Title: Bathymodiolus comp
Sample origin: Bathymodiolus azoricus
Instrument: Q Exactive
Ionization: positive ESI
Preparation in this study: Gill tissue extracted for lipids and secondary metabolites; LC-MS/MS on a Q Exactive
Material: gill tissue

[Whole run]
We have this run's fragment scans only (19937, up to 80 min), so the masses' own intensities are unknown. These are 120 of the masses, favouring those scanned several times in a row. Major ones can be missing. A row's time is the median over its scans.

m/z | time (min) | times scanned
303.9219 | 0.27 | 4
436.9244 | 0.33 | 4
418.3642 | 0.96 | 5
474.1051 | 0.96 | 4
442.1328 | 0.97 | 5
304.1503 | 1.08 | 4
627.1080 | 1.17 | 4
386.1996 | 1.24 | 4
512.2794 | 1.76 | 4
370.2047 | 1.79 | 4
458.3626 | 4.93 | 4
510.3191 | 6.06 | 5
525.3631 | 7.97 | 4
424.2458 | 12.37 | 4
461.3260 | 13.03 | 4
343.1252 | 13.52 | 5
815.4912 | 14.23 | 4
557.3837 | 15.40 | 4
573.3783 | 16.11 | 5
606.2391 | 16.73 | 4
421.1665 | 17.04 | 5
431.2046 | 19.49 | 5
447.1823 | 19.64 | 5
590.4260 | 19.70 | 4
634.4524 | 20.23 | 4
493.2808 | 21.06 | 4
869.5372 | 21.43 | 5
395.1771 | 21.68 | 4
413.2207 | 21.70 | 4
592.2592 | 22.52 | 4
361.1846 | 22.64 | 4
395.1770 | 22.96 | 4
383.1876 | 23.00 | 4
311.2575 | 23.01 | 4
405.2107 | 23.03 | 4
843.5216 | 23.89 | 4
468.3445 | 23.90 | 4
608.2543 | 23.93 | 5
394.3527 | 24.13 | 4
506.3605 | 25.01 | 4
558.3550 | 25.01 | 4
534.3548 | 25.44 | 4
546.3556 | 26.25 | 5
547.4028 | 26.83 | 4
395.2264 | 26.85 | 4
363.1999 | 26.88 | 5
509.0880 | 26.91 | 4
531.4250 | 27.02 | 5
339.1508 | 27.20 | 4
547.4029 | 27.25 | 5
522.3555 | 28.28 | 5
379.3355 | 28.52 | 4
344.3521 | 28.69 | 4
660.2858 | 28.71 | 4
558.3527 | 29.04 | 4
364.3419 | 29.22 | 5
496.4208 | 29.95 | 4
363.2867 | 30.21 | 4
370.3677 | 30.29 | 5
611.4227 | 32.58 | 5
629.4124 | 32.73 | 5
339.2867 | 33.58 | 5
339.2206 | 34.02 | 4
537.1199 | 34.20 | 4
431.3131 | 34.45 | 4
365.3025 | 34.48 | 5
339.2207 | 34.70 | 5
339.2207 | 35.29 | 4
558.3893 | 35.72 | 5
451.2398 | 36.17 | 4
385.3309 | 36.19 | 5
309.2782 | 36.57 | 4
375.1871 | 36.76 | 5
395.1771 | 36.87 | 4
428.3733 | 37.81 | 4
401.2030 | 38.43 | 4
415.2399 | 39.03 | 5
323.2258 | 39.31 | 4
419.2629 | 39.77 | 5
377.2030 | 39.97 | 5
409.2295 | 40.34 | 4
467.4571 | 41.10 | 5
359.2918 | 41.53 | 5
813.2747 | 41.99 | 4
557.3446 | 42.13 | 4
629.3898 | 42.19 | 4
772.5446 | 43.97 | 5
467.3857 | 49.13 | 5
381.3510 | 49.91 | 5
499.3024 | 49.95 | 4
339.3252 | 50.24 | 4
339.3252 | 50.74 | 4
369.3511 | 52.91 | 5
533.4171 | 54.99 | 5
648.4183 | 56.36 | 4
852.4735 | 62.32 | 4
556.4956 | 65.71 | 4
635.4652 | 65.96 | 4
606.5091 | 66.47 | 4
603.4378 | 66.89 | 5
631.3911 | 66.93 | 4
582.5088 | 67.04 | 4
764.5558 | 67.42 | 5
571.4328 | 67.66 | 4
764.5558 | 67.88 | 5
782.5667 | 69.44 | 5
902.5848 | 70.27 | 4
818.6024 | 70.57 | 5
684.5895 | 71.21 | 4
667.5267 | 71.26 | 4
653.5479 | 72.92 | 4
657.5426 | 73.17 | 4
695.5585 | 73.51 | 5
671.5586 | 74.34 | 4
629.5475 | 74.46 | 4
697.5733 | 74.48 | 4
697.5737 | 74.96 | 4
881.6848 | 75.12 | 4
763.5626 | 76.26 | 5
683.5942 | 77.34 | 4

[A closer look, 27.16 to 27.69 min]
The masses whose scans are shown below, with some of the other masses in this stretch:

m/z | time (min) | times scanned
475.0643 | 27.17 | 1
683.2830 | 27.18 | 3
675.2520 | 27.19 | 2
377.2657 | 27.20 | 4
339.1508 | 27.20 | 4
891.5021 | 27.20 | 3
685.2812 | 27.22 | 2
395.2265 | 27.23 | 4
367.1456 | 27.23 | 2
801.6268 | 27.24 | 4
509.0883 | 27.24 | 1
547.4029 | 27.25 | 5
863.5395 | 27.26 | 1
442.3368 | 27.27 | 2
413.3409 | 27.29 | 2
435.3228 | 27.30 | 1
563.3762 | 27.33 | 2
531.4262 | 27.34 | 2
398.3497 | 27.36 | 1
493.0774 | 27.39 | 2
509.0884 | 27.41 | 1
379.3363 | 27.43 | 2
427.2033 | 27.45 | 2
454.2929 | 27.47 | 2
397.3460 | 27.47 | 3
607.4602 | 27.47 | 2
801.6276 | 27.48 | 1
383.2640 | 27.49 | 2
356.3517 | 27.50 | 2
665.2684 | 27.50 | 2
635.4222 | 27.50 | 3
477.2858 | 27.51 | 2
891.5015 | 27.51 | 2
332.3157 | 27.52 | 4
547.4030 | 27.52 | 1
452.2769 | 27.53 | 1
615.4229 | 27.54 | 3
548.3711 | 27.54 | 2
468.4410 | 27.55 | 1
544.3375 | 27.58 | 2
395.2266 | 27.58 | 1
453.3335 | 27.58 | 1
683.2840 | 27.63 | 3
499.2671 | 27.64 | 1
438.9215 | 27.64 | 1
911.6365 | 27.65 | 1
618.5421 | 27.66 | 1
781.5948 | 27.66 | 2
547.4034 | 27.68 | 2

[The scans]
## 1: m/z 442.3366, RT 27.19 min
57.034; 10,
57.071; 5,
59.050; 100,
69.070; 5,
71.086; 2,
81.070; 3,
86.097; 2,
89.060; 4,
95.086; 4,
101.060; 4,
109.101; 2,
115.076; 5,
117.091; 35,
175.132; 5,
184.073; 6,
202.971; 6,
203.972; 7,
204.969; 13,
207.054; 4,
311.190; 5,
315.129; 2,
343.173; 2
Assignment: [M+NH4]+ of C21H44O8; probably PPG (7), CC(O)COC(C)COC(C)COC(C)COC(C)COC(C)COC(C)CO or a near isomer.
Annotated peaks:
  175.132 = C9H19O3+
  117.091 = C6H13O2+
  115.076 = C6H11O2+
  101.060 = C5H9O2+
  95.086 = C7H11+
  89.060 = C4H9O2+
  69.070 = C5H9+
  59.050 = C3H7O+
  57.071 = C4H9+
  57.034 = C3H5O+
Possible structures for C21H44O8 [M+NH4]+ (probability):
  PPG (7), CC(O)COC(C)COC(C)COC(C)COC(C)COC(C)COC(C)CO 32%
  CC(O)COCC(C)OCC(C)OCC(C)OCC(C)OCC(C)OCC(C)O 6%
  other 62%

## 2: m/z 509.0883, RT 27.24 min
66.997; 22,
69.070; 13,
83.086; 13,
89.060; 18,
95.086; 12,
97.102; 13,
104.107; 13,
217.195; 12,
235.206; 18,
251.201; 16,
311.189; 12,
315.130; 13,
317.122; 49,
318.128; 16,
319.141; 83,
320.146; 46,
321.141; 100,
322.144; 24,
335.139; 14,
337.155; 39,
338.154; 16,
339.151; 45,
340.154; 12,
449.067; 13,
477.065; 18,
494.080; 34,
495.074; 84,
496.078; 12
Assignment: Neutral losses: CH4O to 477.065, C2H4O2 to 449.067. Small ions: 104.107 C5H14NO+, 97.102 C7H13+, 95.086 C7H11+, 89.060 C4H9O2+, 83.086 C6H11+, 69.070 C5H9+. Often a marker: 89.060 (polyethylene glycol unit); isomers are possible.

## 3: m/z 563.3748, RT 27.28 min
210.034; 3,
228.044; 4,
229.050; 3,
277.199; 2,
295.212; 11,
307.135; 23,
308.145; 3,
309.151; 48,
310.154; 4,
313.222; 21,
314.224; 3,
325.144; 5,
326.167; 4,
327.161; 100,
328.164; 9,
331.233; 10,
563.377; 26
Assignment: Ion formula C27H56NaO10+; adduct and structure open. This ion alone may not settle the call.

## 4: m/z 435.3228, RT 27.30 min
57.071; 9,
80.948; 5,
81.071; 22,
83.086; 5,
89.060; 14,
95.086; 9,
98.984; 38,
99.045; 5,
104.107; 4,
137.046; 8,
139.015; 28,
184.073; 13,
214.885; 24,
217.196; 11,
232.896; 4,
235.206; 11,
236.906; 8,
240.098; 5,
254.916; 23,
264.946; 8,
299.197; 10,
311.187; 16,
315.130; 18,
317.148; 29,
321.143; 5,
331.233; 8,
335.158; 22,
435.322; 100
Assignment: Small ions: 137.046 C5H5N4O+, 104.107 C5H14NO+, 99.045 C5H7O2+, 95.086 C7H11+, 89.060 C4H9O2+, 83.086 C6H11+, 81.071 C6H9+, 57.071 C4H9+. Often a marker: 89.060 (polyethylene glycol unit); isomers are possible.

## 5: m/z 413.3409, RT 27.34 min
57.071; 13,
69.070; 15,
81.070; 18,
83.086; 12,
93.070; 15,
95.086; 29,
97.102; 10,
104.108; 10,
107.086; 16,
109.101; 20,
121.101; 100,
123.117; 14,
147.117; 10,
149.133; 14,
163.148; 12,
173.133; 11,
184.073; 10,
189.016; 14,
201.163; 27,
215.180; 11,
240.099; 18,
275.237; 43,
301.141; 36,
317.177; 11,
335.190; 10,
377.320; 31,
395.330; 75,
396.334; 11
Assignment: C28H45O2+; most likely C28H44O2 as [M+H]+. No structure assigned.
Annotated peaks:
  377.320 = C28H41+ (2 H2O lost)
  275.237 = C19H31O+
  215.180 = C16H23+
  201.163 = C15H21+
  173.133 = C13H17+
  163.148 = C12H19+
  149.133 = C11H17+
  147.117 = C11H15+
  123.117 = C9H15+
  121.101 = C9H13+
  109.101 = C8H13+
  107.086 = C8H11+
  97.102 = C7H13+
  95.086 = C7H11+
  93.070 = C7H9+
  83.086 = C6H11+
  81.070 = C6H9+
  69.070 = C5H9+
  57.071 = C4H9+

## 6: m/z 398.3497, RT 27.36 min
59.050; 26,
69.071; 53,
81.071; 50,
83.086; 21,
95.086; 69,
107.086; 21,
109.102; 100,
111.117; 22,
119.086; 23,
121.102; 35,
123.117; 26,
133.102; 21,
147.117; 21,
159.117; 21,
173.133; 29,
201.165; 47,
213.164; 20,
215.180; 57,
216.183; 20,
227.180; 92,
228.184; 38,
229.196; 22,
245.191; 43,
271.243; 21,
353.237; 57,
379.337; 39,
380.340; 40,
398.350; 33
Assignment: Ion formula C28H45O+; adduct and structure open. What was isolated is the M+1 isotope of that ion.

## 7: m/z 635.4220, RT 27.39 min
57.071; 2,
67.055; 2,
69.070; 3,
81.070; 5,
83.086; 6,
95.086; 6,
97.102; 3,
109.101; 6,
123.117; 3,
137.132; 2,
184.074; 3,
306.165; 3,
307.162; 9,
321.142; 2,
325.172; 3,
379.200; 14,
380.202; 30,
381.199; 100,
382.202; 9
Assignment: Small ions: 109.101 C8H13+, 95.086 C7H11+, 83.086 C6H11+, 81.070 C6H9+.

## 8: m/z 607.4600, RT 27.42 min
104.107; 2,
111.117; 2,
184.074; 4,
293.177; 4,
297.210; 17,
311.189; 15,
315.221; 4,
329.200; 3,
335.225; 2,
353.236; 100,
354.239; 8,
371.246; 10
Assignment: Tentative formulas, best first: C35H64N2O4P+ 0.09.

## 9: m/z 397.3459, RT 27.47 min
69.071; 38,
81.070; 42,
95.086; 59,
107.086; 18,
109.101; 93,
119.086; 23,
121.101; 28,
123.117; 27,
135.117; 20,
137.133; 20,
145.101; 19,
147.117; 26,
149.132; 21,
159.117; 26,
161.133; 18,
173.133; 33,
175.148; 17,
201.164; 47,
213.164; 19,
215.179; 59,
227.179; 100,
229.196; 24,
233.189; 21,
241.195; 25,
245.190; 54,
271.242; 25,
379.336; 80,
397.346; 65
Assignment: Ion formula C28H45O+; adduct and structure open.
Annotated peaks:
  397.346 = C28H45O+ (precursor)
  379.336 = C28H43+ (H2O lost)
  271.242 = C20H31+
  245.190 = C17H25O+
  241.195 = C18H25+
  229.196 = C17H25+
  227.179 = C17H23+
  215.179 = C16H23+
  213.164 = C16H21+
  201.164 = C15H21+
  175.148 = C13H19+
  173.133 = C13H17+
  161.133 = C12H17+
  159.117 = C12H15+
  149.132 = C11H17+
  147.117 = C11H15+
  145.101 = C11H13+
  137.133 = C10H17+
  135.117 = C10H15+
  123.117 = C9H15+
  121.101 = C9H13+
  119.086 = C9H11+
  109.101 = C8H13+
  107.086 = C8H11+
  95.086 = C7H11+
  81.070 = C6H9+
  69.071 = C5H9+

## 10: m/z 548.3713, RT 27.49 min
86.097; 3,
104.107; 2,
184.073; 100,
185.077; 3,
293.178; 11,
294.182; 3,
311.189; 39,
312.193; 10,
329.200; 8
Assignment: Fragments are those of a lysophosphatidylcholine. Mass fits LPC 20:2, C28H54NO7P, as [M+H]+. The chain is known only by its carbons and double bonds.
Annotated peaks:
  293.178 = C20H23NO+•
  184.073 = C5H15NO4P+

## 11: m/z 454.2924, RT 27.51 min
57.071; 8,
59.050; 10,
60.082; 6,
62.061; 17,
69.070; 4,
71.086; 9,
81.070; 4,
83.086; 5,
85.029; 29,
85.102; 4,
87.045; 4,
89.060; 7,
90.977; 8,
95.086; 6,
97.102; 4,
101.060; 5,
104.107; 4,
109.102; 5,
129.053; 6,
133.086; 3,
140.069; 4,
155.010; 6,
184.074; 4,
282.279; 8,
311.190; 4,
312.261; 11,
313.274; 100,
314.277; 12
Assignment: Level 3: LPE 16:0 | C21H44NO7P | [M+H]+.
Annotated peaks:
  313.274 = C19H37O3+
  282.279 = C18H36NO+
  155.010 = C3H8O5P+
  109.102 = C8H13+
  101.060 = C5H9O2+
  95.086 = C7H11+
  89.060 = C4H9O2+
  85.029 = C4H5O2+
  83.086 = C6H11+
  71.086 = C5H11+
  69.070 = C5H9+
  62.061 = C2H8NO+
  59.050 = C3H7O+
  57.071 = C4H9+

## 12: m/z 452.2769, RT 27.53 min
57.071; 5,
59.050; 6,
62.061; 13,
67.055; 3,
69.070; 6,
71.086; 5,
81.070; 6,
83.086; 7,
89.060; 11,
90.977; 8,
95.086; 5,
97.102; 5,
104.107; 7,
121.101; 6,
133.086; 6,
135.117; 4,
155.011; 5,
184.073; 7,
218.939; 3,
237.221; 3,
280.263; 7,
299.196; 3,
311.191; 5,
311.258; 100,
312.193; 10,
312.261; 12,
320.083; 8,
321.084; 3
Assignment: Ion formula C21H43NO7P+; adduct and structure open.
Annotated peaks:
  312.193 = C13H31NO5P+
  311.258 = C19H35O3+
  184.073 = C5H15NO4P+
  155.011 = C3H8O5P+
  135.117 = C10H15+
  133.086 = C6H13O3+
  121.101 = C9H13+
  104.107 = C5H14NO+
  97.102 = C7H13+
  95.086 = C7H11+
  89.060 = C4H9O2+
  83.086 = C6H11+
  81.070 = C6H9+
  71.086 = C5H11+
  69.070 = C5H9+
  62.061 = C2H8NO+
  59.050 = C3H7O+
  57.071 = C4H9+

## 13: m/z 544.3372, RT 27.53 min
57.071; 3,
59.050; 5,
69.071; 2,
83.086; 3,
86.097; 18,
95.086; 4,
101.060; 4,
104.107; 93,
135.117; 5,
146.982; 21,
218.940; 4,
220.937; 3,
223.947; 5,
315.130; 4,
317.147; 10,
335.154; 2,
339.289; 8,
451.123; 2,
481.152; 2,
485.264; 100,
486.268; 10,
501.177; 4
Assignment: Tentative: LPC 18:1 (C26H52NO7P, [M+Na]+). Double-bond position and branching are not determined.
Annotated peaks:
  485.264 = C23H43NaO7P+ (C3H9N lost)
  146.982 = C2H5NaO4P+
  135.117 = C10H15+
  104.107 = C5H14NO+
  95.086 = C7H11+
  86.097 = C5H12N+
  83.086 = C6H11+

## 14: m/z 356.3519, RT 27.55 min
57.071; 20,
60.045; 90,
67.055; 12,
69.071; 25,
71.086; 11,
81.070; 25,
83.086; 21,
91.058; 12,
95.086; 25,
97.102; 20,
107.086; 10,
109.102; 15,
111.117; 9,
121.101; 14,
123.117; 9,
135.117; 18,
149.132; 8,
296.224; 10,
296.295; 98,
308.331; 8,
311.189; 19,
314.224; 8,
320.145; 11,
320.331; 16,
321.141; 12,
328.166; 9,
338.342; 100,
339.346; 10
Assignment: C22H46NO2+; most likely C22H45NO2 as [M+H]+. No structure assigned.
Annotated peaks:
  338.342 = C22H44NO+ (H2O lost)
  296.295 = C19H38NO+ (C3H8O lost)
  149.132 = C11H17+
  135.117 = C10H15+
  123.117 = C9H15+
  121.101 = C9H13+
  111.117 = C8H15+
  109.102 = C8H13+
  107.086 = C8H11+
  97.102 = C7H13+
  95.086 = C7H11+
  83.086 = C6H11+
  81.070 = C6H9+
  71.086 = C5H11+
  69.071 = C5H9+
  67.055 = C5H7+
  60.045 = C2H6NO+
  57.071 = C4H9+

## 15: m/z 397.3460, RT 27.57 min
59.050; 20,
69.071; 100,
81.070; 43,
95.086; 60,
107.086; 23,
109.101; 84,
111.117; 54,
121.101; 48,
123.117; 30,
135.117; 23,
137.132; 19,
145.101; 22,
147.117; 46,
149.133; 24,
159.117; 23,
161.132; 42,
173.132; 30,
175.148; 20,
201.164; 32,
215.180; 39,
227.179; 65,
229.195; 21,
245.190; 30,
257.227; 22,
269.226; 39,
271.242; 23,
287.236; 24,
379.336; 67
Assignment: Ion formula C28H45O+; adduct and structure open.
Annotated peaks:
  379.336 = C28H43+ (H2O lost)
  271.242 = C20H31+
  257.227 = C19H29+
  245.190 = C17H25O+
  229.195 = C17H25+
  227.179 = C17H23+
  215.180 = C16H23+
  201.164 = C15H21+
  175.148 = C13H19+
  173.132 = C13H17+
  161.132 = C12H17+
  159.117 = C12H15+
  149.133 = C11H17+
  147.117 = C11H15+
  145.101 = C11H13+
  137.132 = C10H17+
  135.117 = C10H15+
  123.117 = C9H15+
  121.101 = C9H13+
  111.117 = C8H15+
  109.101 = C8H13+
  107.086 = C8H11+
  95.086 = C7H11+
  81.070 = C6H9+
  69.071 = C5H9+
  59.050 = C3H7O+

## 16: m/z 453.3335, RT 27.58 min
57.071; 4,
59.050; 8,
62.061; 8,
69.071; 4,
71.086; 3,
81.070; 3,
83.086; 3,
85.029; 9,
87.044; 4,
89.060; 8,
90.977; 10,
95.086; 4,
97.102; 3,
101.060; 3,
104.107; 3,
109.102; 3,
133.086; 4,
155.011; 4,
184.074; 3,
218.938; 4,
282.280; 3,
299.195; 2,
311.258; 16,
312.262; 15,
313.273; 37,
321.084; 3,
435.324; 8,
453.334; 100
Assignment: Neutral losses: H2O to 435.324. Small ions: 133.086 C6H13O3+, 109.102 C8H13+, 104.107 C5H14NO+, 101.060 C5H9O2+, 97.102 C7H13+, 95.086 C7H11+, 89.060 C4H9O2+, 87.044 C4H7O2+, 85.029 C4H5O2+, 83.086 C6H11+, 81.070 C6H9+, 71.086 C5H11+, 69.071 C5H9+, 62.061 C2H8NO+, 59.050 C3H7O+. Often a marker: 89.060 (polyethylene glycol unit); isomers are possible.

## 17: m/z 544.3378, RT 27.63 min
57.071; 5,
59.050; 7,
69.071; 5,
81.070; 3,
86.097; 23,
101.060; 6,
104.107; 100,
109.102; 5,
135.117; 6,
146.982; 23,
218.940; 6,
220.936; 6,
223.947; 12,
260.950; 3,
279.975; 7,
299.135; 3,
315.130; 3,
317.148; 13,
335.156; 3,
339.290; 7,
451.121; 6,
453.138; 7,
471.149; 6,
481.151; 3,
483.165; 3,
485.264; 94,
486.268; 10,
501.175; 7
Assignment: [M+Na]+ of C26H52NO7P. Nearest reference: LPC 18:1; the fit is partial. Double-bond position and branching are not determined.
Annotated peaks:
  485.264 = C23H43NaO7P+ (C3H9N lost)
  339.290 = C21H39O3+
  146.982 = C2H5NaO4P+
  135.117 = C10H15+
  109.102 = C8H13+
  104.107 = C5H14NO+
  86.097 = C5H12N+
  81.070 = C6H9+

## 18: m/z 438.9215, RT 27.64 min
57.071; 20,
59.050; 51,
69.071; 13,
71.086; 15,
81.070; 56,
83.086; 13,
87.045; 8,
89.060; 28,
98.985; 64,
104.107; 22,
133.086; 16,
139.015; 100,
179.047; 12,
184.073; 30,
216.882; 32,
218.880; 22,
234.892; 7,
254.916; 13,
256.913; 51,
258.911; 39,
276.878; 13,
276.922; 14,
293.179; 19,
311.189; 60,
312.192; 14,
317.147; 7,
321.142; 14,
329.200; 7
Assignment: Small ions: 104.107 C5H14NO+, 89.060 C4H9O2+, 87.045 C4H7O2+, 83.086 C6H11+, 81.070 C6H9+, 71.086 C5H11+, 69.071 C5H9+, 57.071 C4H9+. Often a marker: 104.107 (choline), 89.060 (polyethylene glycol unit); isomers are possible.

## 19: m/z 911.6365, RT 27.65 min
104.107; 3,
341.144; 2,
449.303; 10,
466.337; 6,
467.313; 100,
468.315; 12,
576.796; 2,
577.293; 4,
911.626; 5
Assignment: Tentative composition C56H88NaO8+.

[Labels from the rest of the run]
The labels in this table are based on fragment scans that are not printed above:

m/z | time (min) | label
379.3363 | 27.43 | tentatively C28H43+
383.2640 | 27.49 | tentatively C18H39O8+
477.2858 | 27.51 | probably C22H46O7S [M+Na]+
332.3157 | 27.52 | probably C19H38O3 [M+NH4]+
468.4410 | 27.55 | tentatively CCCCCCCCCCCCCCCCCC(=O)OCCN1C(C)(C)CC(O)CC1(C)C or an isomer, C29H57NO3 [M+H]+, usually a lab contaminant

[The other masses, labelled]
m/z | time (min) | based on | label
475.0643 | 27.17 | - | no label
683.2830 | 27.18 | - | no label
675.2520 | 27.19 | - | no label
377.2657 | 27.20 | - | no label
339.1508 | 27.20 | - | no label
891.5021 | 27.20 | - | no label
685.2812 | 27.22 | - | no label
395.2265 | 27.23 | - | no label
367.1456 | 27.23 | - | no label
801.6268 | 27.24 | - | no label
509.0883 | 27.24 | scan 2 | no label
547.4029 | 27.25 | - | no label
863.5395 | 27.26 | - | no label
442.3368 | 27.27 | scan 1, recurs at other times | likely PPG (7) or an isomer, C21H44O8 [M+NH4]+, usually a lab contaminant (perhaps background, or a peak's tail)
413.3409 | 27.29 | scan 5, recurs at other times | probably C28H44O2 [M+H]+ (perhaps background, or a peak's tail)
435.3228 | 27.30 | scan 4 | no label
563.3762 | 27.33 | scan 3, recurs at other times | probably C27H56NaO10+ (perhaps background, or a peak's tail)
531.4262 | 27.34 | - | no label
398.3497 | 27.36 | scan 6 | perhaps an isotope peak of C28H45O+
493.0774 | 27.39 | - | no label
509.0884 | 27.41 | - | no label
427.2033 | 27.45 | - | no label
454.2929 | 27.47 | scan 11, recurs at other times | LPE 16:0, C21H44NO7P [M+H]+ (perhaps background, or a peak's tail)
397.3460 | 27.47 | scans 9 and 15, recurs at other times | C28H45O+ (perhaps background, or a peak's tail)
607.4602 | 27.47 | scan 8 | no label
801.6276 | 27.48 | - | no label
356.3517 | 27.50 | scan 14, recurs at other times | probably C22H45NO2 [M+H]+ (perhaps background, or a peak's tail)
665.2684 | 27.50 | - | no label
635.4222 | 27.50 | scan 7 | no label
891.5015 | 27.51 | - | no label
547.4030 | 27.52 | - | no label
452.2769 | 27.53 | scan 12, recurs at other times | C21H43NO7P+ (perhaps background, or a peak's tail)
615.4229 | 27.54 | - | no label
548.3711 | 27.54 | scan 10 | LPC 20:2, C28H54NO7P [M+H]+
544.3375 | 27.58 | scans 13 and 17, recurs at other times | tentatively LPC 18:1 or an isomer, C26H52NO7P [M+Na]+ (perhaps background, or a peak's tail)
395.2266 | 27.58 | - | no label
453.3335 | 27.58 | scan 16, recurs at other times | no label (perhaps background, or a peak's tail)
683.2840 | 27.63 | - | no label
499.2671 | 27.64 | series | likely a PEG-type polymer or detergent, one of a series 44.026 Da apart in neutral mass
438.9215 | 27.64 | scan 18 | no label
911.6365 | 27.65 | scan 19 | tentatively C56H88NaO8+
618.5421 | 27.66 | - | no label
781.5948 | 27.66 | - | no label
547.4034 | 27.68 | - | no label